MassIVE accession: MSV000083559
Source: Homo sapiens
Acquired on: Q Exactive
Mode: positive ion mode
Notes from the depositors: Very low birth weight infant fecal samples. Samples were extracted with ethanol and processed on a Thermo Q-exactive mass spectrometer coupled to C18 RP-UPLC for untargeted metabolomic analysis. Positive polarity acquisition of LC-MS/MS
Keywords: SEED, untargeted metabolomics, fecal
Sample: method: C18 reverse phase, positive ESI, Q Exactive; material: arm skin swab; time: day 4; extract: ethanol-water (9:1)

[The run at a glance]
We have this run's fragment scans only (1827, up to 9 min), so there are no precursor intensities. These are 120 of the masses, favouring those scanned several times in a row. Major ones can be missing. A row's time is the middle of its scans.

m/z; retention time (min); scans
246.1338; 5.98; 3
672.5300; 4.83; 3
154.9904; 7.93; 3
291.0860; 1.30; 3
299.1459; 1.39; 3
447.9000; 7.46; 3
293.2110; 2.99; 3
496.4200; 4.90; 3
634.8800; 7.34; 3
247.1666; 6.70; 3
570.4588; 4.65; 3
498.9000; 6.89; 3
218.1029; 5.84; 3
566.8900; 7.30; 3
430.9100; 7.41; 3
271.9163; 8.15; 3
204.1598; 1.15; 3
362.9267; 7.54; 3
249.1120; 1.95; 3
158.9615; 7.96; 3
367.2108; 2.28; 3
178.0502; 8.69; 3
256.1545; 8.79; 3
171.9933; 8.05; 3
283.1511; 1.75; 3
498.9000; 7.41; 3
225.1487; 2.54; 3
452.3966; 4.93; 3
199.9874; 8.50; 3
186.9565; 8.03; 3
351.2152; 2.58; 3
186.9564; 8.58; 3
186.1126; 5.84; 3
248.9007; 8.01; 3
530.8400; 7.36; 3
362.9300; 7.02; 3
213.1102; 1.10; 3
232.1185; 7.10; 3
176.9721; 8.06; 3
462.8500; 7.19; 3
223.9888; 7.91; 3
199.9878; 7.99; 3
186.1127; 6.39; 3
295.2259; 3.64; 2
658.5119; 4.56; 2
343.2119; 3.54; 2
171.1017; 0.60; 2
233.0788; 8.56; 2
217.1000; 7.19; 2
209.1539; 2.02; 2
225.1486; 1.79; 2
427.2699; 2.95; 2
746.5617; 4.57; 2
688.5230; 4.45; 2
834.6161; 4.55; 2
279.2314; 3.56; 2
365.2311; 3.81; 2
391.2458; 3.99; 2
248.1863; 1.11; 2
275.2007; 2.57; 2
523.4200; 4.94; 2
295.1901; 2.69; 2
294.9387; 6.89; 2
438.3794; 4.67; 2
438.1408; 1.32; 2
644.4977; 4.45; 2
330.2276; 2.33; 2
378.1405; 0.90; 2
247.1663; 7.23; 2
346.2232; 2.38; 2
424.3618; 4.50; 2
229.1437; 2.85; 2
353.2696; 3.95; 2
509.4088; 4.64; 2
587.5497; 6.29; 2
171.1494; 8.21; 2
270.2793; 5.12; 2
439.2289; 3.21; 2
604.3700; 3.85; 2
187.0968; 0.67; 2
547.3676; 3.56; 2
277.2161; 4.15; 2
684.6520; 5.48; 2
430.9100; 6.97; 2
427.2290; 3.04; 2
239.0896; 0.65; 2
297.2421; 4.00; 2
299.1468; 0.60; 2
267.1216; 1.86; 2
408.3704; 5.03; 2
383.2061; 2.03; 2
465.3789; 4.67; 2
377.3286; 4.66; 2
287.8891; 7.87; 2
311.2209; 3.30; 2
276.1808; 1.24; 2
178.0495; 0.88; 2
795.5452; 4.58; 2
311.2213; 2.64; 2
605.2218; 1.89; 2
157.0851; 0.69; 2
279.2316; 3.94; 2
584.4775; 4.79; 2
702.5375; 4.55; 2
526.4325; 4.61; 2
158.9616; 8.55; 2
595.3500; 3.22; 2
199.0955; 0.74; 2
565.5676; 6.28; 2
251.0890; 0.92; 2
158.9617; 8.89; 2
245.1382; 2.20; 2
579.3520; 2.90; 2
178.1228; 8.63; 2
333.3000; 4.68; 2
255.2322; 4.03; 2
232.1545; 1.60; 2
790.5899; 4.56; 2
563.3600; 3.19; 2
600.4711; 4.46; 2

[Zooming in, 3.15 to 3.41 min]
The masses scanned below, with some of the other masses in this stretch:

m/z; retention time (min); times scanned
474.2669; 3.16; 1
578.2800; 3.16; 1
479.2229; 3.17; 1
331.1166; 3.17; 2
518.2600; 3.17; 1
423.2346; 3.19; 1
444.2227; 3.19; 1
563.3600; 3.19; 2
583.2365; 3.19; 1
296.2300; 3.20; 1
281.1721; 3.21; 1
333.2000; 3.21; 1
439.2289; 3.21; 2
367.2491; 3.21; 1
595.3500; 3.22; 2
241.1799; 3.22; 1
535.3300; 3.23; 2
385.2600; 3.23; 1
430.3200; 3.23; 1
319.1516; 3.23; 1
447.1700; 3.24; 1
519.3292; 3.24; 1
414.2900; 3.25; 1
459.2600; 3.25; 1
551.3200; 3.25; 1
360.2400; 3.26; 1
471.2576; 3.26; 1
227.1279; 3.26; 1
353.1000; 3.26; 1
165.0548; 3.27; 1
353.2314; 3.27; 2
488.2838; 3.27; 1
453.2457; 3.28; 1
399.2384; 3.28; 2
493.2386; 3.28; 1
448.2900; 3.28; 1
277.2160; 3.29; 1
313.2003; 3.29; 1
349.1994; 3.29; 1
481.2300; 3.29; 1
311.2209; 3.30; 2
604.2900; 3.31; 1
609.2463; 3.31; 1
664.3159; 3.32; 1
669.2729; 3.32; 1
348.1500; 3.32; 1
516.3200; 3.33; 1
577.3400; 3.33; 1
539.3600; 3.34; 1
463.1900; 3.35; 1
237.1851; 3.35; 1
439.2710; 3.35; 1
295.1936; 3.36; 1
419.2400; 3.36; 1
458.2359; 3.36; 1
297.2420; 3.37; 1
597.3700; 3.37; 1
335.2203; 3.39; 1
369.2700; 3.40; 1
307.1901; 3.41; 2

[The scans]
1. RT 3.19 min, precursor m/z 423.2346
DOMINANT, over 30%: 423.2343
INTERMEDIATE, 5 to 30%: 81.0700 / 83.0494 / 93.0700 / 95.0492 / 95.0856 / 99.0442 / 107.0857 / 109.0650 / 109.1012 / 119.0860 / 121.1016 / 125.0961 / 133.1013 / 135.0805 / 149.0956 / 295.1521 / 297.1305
Likely formula C21H36O7 ([M+Na]+, ion C21H36NaO7+). This scan alone may not settle the call. (p = 0.72).
Assigned peaks:
  423.2343 precursor
  297.1305 C13H22NaO6+ (C8H14O lost)
  295.1521 C14H24NaO5+ (C7H12O2 lost)
  149.0956 C10H13O+
  135.0805 C9H11O+
  133.1013 C10H13+
  125.0961 C8H13O+
  121.1016 C9H13+
  119.0860 C9H11+
  109.1012 C8H13+
  109.0650 C7H9O+
  107.0857 C8H11+
  99.0442 C5H7O2+
  95.0856 C7H11+
  95.0492 C6H7O+
  93.0700 C7H9+
  83.0494 C5H7O+
  81.0700 C6H9+

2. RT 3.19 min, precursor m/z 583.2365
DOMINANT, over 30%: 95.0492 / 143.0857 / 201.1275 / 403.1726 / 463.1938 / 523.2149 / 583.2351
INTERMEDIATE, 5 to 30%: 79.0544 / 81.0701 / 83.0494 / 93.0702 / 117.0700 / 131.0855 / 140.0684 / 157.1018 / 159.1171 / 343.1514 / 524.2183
Best ion formula, uncertain: C26H40NaO13+. (p = 0.74).
Assigned peaks:
  583.2351 precursor
  523.2149 C24H36NaO11+ (C2H4O2 lost)
  403.1726 C20H28NaO7+ (C6H12O6 lost)
  343.1514 C18H24NaO5+
  201.1275 C14H17O+
  159.1171 C12H15+
  157.1018 C12H13+
  143.0857 C11H11+
  131.0855 C10H11+
  117.0700 C9H9+
  95.0492 C6H7O+
  93.0702 C7H9+
  83.0494 C5H7O+
  81.0701 C6H9+
  79.0544 C6H7+

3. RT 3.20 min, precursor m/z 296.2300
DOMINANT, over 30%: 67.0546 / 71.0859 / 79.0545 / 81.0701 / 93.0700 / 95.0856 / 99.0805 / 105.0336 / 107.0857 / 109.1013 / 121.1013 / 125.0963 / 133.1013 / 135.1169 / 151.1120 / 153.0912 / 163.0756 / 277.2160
Best ion formula, uncertain: C18H31O3+. (p = 0.90) Likely class: Fatty Acyls. The selected precursor is its M+1 isotope peak.

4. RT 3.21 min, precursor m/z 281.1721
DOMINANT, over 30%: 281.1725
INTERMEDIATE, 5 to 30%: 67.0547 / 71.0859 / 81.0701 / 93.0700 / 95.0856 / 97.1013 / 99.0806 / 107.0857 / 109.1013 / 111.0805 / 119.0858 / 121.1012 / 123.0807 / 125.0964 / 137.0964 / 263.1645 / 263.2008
The ion is C14H26NaO4+. This scan alone may not settle the call. (p = 0.92).
Assigned peaks:
  281.1725 precursor
  137.0964 C9H13O+
  125.0964 C8H13O+ (C6H13NaO3 lost)
  121.1012 C9H13+
  119.0858 C9H11+
  111.0805 C7H11O+ (C7H15NaO3 lost)
  109.1013 C8H13+ (C6H13NaO4 lost)
  107.0857 C8H11+
  99.0806 C6H11O+ (C8H15NaO3 lost)
  97.1013 C7H13+ (C7H13NaO4 lost)
  95.0856 C7H11+ (C7H15NaO4 lost)
  93.0700 C7H9+
  81.0701 C6H9+
  71.0859 C5H11+
  67.0547 C5H7+
Chance of each structure for C14H26O4 [M+Na]+:
  Tetradecanedioic acid, O=C(O)CCCCCCCCCCCCC(=O)O (0.14)
  not listed (0.86)

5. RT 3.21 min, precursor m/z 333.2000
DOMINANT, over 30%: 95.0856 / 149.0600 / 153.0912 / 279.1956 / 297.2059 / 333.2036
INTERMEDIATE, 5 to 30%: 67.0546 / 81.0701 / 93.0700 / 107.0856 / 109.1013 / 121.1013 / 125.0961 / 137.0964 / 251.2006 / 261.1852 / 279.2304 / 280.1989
Fragments with one fitting formula: 121.1013 C9H13+, 109.1013 C8H13+, 107.0856 C8H11+, 95.0856 C7H11+, 93.0700 C7H9+, 81.0701 C6H9+, 67.0546 C5H7+. Formula: undetermined. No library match.

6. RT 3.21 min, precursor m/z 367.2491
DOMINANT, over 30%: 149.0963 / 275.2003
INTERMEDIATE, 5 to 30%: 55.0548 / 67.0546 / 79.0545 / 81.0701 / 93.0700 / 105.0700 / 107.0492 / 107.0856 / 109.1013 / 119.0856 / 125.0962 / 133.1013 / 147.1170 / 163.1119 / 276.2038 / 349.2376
Tentatively the lipid MG 18:4;O (C21H34O5, [M+H]+). (p = 0.68).
Assigned peaks:
  349.2376 C21H33O4+ (H2O lost)
  275.2003 C18H27O2+ (C3H8O3 lost)
  163.1119 C11H15O+
  149.0963 C10H13O+
  147.1170 C11H15+
  133.1013 C10H13+
  125.0962 C8H13O+
  119.0856 C9H11+
  109.1013 C8H13+
  107.0856 C8H11+
  107.0492 C7H7O+
  105.0700 C8H9+
  93.0700 C7H9+
  81.0701 C6H9+
  79.0545 C6H7+
  67.0546 C5H7+
  55.0548 C4H7+

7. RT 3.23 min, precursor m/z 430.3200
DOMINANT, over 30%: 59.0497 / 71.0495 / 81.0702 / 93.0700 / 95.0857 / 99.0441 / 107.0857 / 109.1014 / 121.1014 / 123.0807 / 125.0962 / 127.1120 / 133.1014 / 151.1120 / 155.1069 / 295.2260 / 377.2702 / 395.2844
Likely formula C23H40O6 ([M+NH4]+, ion C23H44NO6+). (p = 0.88).
Assigned peaks:
  377.2702 C23H37O4+ (2 H2O + NH3 lost)
  295.2260 C18H31O3+ (C5H13NO3 lost)
  155.1069 C9H15O2+
  151.1120 C10H15O+
  133.1014 C10H13+
  127.1120 C8H15O+
  125.0962 C8H13O+
  121.1014 C9H13+
  109.1014 C8H13+
  107.0857 C8H11+
  99.0441 C5H7O2+
  95.0857 C7H11+
  93.0700 C7H9+
  81.0702 C6H9+
  71.0495 C4H7O+
  59.0497 C3H7O+

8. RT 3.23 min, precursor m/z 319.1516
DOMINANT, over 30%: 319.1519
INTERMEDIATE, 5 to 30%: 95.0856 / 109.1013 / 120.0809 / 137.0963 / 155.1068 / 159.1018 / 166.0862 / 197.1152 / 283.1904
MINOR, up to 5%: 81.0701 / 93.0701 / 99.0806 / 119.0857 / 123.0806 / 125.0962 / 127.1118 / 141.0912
Fragments with one fitting formula: 120.0809 C8H10N+, 119.0857 C9H11+, 109.1013 C8H13+, 95.0856 C7H11+, 93.0701 C7H9+, 81.0701 C6H9+. Often a marker: 120.0809 (phenylalanine immonium); isomers are possible. Formula: undetermined. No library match.

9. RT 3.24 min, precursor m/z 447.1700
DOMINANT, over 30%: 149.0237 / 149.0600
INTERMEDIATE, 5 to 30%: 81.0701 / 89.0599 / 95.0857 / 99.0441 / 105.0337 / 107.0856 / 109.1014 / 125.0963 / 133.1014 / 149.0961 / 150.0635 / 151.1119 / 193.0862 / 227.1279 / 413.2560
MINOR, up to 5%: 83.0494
Fragments with one fitting formula: 133.1014 C10H13+, 109.1014 C8H13+, 107.0856 C8H11+, 95.0857 C7H11+, 89.0599 C4H9O2+, 81.0701 C6H9+. Often a marker: 89.0599 (polyethylene glycol unit); isomers are possible. Formula: undetermined. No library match.

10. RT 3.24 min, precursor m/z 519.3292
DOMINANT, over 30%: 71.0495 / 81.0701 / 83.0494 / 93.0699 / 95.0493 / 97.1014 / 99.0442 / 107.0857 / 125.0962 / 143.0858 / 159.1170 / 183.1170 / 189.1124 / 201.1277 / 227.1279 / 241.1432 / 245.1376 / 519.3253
Fragments with one fitting formula: 159.1170 C12H15+, 143.0858 C11H11+, 107.0857 C8H11+, 97.1014 C7H13+, 93.0699 C7H9+, 81.0701 C6H9+. Tentative formulas, best first: C30H47O7+, score 0.24. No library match.

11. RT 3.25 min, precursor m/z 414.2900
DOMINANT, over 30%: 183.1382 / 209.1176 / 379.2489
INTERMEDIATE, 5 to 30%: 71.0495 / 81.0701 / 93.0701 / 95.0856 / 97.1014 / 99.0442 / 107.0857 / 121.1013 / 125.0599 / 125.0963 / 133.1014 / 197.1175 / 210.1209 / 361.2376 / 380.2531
Fragments with one fitting formula: 133.1014 C10H13+, 121.1013 C9H13+, 107.0857 C8H11+, 97.1014 C7H13+, 95.0856 C7H11+, 93.0701 C7H9+, 81.0701 C6H9+. Formula: undetermined. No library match.

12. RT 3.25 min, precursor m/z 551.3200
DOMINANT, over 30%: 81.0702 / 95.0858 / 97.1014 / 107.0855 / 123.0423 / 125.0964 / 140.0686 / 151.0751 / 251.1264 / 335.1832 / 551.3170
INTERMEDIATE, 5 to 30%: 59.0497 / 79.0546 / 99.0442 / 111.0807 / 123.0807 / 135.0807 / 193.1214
Fragments with one fitting formula: 107.0855 C8H11+, 97.1014 C7H13+, 95.0858 C7H11+, 81.0702 C6H9+, 79.0546 C6H7+, 59.0497 C3H7O+. Tentative formulas, best first: C28H48NaO9+, score 0.09. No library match.

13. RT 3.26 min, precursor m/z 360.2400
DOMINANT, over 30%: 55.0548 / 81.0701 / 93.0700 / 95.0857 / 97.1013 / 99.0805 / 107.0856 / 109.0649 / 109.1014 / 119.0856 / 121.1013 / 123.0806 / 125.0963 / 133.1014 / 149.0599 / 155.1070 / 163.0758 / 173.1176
Likely formula C18H30O6 ([M+NH4]+, ion C18H34NO6+). This scan alone may not settle the call. (p = 0.84).
Assigned peaks:
  173.1176 C9H17O3+ (C9H17NO3 lost)
  163.0758 C10H11O2+
  155.1070 C9H15O2+
  149.0599 C9H9O2+
  133.1014 C10H13+
  125.0963 C8H13O+
  121.1013 C9H13+
  119.0856 C9H11+
  109.1014 C8H13+
  109.0649 C7H9O+
  107.0856 C8H11+
  99.0805 C6H11O+
  97.1013 C7H13+
  95.0857 C7H11+
  93.0700 C7H9+
  81.0701 C6H9+
  55.0548 C4H7+

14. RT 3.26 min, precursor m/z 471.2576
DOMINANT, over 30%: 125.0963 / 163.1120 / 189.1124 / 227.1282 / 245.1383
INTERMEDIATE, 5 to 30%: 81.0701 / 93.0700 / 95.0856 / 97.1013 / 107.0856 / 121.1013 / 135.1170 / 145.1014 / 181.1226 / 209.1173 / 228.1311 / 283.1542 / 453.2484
Likely formula C24H38O9 ([M+H]+, ion C24H39O9+). (p = 0.83).
Assigned peaks:
  453.2484 C24H37O8+ (H2O lost)
  283.1542 C15H23O5+ (C9H16O4 lost)
  245.1383 C12H21O5+
  227.1282 C12H19O4+
  209.1173 C12H17O3+
  189.1124 C9H17O4+
  181.1226 C11H17O2+
  163.1120 C11H15O+
  145.1014 C11H13+
  135.1170 C10H15+
  125.0963 C8H13O+
  121.1013 C9H13+
  107.0856 C8H11+
  97.1013 C7H13+
  95.0856 C7H11+
  93.0700 C7H9+
  81.0701 C6H9+

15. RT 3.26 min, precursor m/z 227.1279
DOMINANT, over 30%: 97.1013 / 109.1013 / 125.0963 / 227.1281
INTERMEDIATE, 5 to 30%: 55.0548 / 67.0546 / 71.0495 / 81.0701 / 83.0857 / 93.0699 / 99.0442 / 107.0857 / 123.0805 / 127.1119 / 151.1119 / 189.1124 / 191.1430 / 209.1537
Likely formula C12H18O4 ([M+H]+, ion C12H19O4+). (p = 0.74).
Assigned peaks:
  227.1281 precursor
  189.1124 C9H17O4+ (C3H2 lost)
  151.1119 C10H15O+ (C2H4O3 lost)
  127.1119 C8H15O+ (C4H4O3 lost)
  125.0963 C8H13O+ (C4H6O3 lost)
  109.1013 C8H13+ (C4H6O4 lost)
  107.0857 C8H11+ (C4H8O4 lost)
  99.0442 C5H7O2+ (C7H12O2 lost)
  97.1013 C7H13+ (C5H6O4 lost)
  93.0699 C7H9+ (C5H10O4 lost)
  83.0857 C6H11+ (C6H8O4 lost)
  81.0701 C6H9+ (C6H10O4 lost)
  71.0495 C4H7O+ (C8H12O3 lost)
  67.0546 C5H7+ (C7H12O4 lost)
  55.0548 C4H7+ (C8H12O4 lost)

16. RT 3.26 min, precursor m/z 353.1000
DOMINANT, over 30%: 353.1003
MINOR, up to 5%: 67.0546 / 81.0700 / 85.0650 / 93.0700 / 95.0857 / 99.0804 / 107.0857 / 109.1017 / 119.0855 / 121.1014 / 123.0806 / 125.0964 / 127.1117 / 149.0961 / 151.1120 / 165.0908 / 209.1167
Best ion formula, uncertain: C18H18NaO6+. This scan alone may not settle the call. (p = 0.74).
Assigned peaks:
  353.1003 precursor
  165.0908 C10H13O2+ (C8H5NaO4 lost)
  151.1120 C10H15O+
  149.0961 C10H13O+
  125.0964 C8H13O+
  121.1014 C9H13+
  119.0855 C9H11+
  109.1017 C8H13+
  107.0857 C8H11+
  99.0804 C6H11O+
  95.0857 C7H11+
  93.0700 C7H9+
  85.0650 C5H9O+
  81.0700 C6H9+
  67.0546 C5H7+

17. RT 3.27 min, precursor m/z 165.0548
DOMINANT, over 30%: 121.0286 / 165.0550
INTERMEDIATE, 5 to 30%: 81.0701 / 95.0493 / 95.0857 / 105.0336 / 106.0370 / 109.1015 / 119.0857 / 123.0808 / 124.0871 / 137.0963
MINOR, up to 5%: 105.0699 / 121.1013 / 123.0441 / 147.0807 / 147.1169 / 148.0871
Best ion formula, uncertain: C9H9O3+. (p = 0.67).
Assigned peaks:
  165.0550 precursor
  123.0441 C7H7O2+ (C2H2O lost)
  121.0286 C7H5O2+ (C2H4O lost)
  105.0336 C7H5O+ (C2H4O2 lost)
  95.0493 C6H7O+ (C3H2O2 lost)
  81.0701 C6H9+ (C3O3 lost)

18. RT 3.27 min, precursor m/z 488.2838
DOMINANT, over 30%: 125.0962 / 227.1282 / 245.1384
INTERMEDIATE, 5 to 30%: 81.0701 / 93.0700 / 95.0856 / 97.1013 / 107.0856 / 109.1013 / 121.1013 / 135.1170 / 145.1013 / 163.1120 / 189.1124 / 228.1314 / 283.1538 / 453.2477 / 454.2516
Elutes with scan 14, and together they fit one molecule, C24H38O9, as [M+H]+ there and [M+NH4]+ here. Without that clue: Precursor loses H2O + NH3 to 453.2477. Fragments with one fitting formula: 145.1013 C11H13+, 135.1170 C10H15+, 121.1013 C9H13+, 109.1013 C8H13+, 107.0856 C8H11+, 97.1013 C7H13+, 95.0856 C7H11+, 93.0700 C7H9+, 81.0701 C6H9+. Tentative formulas, best first: C24H42NO9+, score 0.22. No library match.

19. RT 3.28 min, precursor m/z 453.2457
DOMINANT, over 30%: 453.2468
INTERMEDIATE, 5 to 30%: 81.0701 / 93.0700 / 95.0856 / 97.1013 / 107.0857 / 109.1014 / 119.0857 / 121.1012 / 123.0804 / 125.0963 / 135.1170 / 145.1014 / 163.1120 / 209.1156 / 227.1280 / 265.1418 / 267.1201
Comes out with scan 14, and the two masses fit one molecule, C24H38O9, as [M+H]+ there and [M+H-H2O]+ here. Without that clue: The ion at 227.1280 would be the monomer if this is a proton-bound dimer. Fragments with one fitting formula: 145.1014 C11H13+, 135.1170 C10H15+, 121.1012 C9H13+, 119.0857 C9H11+, 109.1014 C8H13+, 107.0857 C8H11+, 97.1013 C7H13+, 95.0856 C7H11+, 93.0700 C7H9+, 81.0701 C6H9+. Tentative formulas, best first: C22H38NaO8+, score 0.15. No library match.

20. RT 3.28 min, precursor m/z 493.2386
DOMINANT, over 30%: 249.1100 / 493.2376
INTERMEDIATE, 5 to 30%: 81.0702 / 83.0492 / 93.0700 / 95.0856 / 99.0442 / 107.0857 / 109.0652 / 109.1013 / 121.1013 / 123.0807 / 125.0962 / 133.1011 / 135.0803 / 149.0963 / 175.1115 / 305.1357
Comes out with scan 14, and together they fit one molecule, C24H38O9, as [M+H]+ there and [M+Na]+ here. So this ion is probably C24H38NaO9+.
Assigned peaks:
  493.2376 precursor
  305.1357 C15H22NaO5+ (C9H16O4 lost)
  249.1100 C12H18NaO4+
  175.1115 C12H15O+
  149.0963 C10H13O+
  135.0803 C9H11O+
  133.1011 C10H13+
  125.0962 C8H13O+
  121.1013 C9H13+
  109.1013 C8H13+
  109.0652 C7H9O+
  107.0857 C8H11+
  99.0442 C5H7O2+
  95.0856 C7H11+
  93.0700 C7H9+
  83.0492 C5H7O+
  81.0702 C6H9+

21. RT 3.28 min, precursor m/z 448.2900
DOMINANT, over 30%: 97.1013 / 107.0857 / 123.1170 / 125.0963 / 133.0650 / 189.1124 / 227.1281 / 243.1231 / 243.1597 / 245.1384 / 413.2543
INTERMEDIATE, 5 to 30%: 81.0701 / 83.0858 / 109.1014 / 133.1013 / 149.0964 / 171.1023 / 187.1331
Best ion formula, uncertain: C22H42NO8+.
Assigned peaks:
  413.2543 C22H37O7+ (H2O + NH3 lost)
  245.1384 C12H21O5+
  243.1597 C13H23O4+
  243.1231 C12H19O5+
  227.1281 C12H19O4+
  189.1124 C9H17O4+
  187.1331 C10H19O3+
  171.1023 C9H15O3+
  149.0964 C10H13O+
  133.1013 C10H13+
  133.0650 C9H9O+
  125.0963 C8H13O+
  123.1170 C9H15+
  109.1014 C8H13+
  107.0857 C8H11+
  97.1013 C7H13+
  83.0858 C6H11+
  81.0701 C6H9+

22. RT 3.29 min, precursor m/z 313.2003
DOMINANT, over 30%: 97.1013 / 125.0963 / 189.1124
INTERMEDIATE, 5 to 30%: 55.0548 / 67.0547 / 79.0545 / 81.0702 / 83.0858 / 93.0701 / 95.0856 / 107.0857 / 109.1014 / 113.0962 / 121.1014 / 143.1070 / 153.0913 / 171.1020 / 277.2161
Best ion formula, uncertain: C17H29O5+. (p = 0.88).
Assigned peaks:
  189.1124 C9H17O4+ (C8H12O lost)
  171.1020 C9H15O3+ (C8H14O2 lost)
  153.0913 C9H13O2+ (C8H16O3 lost)
  143.1070 C8H15O2+ (C9H14O3 lost)
  125.0963 C8H13O+ (C9H16O4 lost)
  121.1014 C9H13+ (C8H16O5 lost)
  113.0962 C7H13O+
  109.1014 C8H13+
  107.0857 C8H11+
  97.1013 C7H13+
  95.0856 C7H11+
  93.0701 C7H9+
  83.0858 C6H11+
  81.0702 C6H9+
  79.0545 C6H7+
  67.0547 C5H7+
  55.0548 C4H7+

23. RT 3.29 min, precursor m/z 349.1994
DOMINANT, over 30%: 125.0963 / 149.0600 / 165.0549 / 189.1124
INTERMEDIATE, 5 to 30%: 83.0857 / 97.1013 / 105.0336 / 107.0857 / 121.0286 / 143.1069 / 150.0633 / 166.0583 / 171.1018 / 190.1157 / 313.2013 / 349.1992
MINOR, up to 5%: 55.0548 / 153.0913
Best ion formula, uncertain: C20H29O5+. This scan alone may not settle the call. (p = 0.72).
Assigned peaks:
  349.1992 precursor
  189.1124 C9H17O4+ (C11H12O lost)
  171.1018 C9H15O3+ (C11H14O2 lost)
  165.0549 C9H9O3+ (C11H20O2 lost)
  153.0913 C9H13O2+ (C11H16O3 lost)
  149.0600 C9H9O2+
  143.1069 C8H15O2+
  125.0963 C8H13O+
  121.0286 C7H5O2+
  107.0857 C8H11+
  105.0336 C7H5O+
  97.1013 C7H13+
  83.0857 C6H11+
  55.0548 C4H7+

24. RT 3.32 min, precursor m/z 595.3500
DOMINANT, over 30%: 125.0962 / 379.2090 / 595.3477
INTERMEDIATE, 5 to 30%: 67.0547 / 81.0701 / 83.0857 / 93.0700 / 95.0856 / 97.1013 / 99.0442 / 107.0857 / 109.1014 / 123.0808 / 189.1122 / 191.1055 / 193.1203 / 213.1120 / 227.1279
Fragments with one fitting formula: 109.1014 C8H13+, 107.0857 C8H11+, 97.1013 C7H13+, 95.0856 C7H11+, 93.0700 C7H9+, 83.0857 C6H11+, 81.0701 C6H9+, 67.0547 C5H7+. Formula: undetermined. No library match.

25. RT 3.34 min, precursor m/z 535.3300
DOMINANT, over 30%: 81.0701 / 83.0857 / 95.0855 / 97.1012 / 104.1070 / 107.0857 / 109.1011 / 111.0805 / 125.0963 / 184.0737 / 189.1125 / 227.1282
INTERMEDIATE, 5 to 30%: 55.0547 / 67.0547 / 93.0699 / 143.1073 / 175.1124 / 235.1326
Fragments with one fitting formula: 109.1011 C8H13+, 107.0857 C8H11+, 104.1070 C5H14NO+, 97.1012 C7H13+, 95.0855 C7H11+, 93.0699 C7H9+, 83.0857 C6H11+, 81.0701 C6H9+, 67.0547 C5H7+, 55.0547 C4H7+. Often a marker: 104.1070 (choline); isomers are possible. Formula: undetermined. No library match.

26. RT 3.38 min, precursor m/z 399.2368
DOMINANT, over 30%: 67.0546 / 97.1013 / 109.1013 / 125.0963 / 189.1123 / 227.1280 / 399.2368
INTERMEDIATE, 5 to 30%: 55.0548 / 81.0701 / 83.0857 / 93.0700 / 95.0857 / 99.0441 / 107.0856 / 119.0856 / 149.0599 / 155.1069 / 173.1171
Best ion formula, uncertain: C21H35O7+. This scan alone may not settle the call. (p = 0.71).
Assigned peaks:
  399.2368 precursor
  227.1280 C12H19O4+ (C9H16O3 lost)
  189.1123 C9H17O4+
  173.1171 C9H17O3+
  155.1069 C9H15O2+
  149.0599 C9H9O2+
  125.0963 C8H13O+
  119.0856 C9H11+
  109.1013 C8H13+
  107.0856 C8H11+
  99.0441 C5H7O2+
  97.1013 C7H13+
  95.0857 C7H11+
  93.0700 C7H9+
  83.0857 C6H11+
  81.0701 C6H9+
  67.0546 C5H7+
  55.0548 C4H7+

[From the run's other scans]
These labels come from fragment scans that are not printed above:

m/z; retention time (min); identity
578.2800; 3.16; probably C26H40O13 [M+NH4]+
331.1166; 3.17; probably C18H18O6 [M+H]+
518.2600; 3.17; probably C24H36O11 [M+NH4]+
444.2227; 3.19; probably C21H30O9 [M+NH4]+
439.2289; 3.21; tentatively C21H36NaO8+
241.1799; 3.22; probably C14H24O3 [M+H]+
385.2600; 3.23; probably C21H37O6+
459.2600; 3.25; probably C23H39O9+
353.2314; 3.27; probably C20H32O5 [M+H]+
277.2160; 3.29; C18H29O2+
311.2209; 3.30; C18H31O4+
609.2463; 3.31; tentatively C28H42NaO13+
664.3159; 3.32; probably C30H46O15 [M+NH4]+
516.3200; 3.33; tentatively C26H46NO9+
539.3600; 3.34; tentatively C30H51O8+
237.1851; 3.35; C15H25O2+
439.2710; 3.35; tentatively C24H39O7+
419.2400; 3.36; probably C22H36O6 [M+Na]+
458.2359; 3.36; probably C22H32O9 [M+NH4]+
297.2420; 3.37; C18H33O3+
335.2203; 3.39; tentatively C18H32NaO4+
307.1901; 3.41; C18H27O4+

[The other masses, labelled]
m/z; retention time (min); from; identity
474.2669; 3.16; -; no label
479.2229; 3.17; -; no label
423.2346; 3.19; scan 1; probably C21H36O7 [M+Na]+
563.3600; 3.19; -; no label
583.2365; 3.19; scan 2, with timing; probably [M+Na]+ of the molecule that gives 578.2800 (C26H40O13)
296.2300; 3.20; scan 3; perhaps an isotope peak of C18H31O3+
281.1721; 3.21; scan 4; probably C14H26NaO4+
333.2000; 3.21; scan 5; no label
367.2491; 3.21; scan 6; tentatively MG 18:4;O, C21H34O5 [M+H]+
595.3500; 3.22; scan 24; no label
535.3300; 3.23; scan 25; no label
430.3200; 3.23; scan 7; probably C23H40O6 [M+NH4]+
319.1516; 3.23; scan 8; no label
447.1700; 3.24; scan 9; no label
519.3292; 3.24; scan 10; no label
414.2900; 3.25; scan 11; no label
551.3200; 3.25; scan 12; no label
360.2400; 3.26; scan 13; probably C18H30O6 [M+NH4]+
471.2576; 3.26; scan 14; probably C24H38O9 [M+H]+
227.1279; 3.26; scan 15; probably C12H18O4 [M+H]+
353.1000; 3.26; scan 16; tentatively C18H18NaO6+
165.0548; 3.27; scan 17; tentatively C9H9O3+
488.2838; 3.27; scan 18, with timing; probably [M+NH4]+ of the molecule that gives 471.2576 (C24H38O9)
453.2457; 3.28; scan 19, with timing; probably [2M+H]+ of the molecule that gives 227.1279 (C12H18O4)
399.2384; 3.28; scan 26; tentatively C21H35O7+
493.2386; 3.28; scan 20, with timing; probably [M+Na]+ of the molecule that gives 471.2576 (C24H38O9)
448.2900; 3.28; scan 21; tentatively C22H42NO8+
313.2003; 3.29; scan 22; tentatively C17H29O5+
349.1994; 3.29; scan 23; tentatively C20H29O5+
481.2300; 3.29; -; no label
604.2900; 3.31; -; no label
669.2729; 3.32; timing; probably [M+Na]+ of the molecule that gives 664.3159 (C30H46O15)
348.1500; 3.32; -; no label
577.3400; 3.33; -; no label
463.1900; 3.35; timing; probably [M+Na]+ of the molecule that gives 458.2359 (C22H32O9)
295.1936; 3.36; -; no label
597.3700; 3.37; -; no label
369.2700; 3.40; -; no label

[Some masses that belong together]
- At 3.16 min, 2 masses probably come from one molecule, C26H40O13: 578.2800 [M+NH4]+ and 583.2365 [M+Na]+.
- At 3.26 min, 3 masses probably come from one molecule, C24H38O9: 471.2576 [M+H]+, 493.2386 [M+Na]+ and 488.2838 [M+NH4]+.
- At 3.26 min, 2 masses probably come from one molecule, C12H18O4: 227.1279 [M+H]+ and 453.2457 [2M+H]+.
- At 3.32 min, 2 masses probably come from one molecule, C30H46O15: 664.3159 [M+NH4]+ and 669.2729 [M+Na]+.
- At 3.36 min, 2 masses probably come from one molecule, C22H32O9: 458.2359 [M+NH4]+ and 463.1900 [M+Na]+.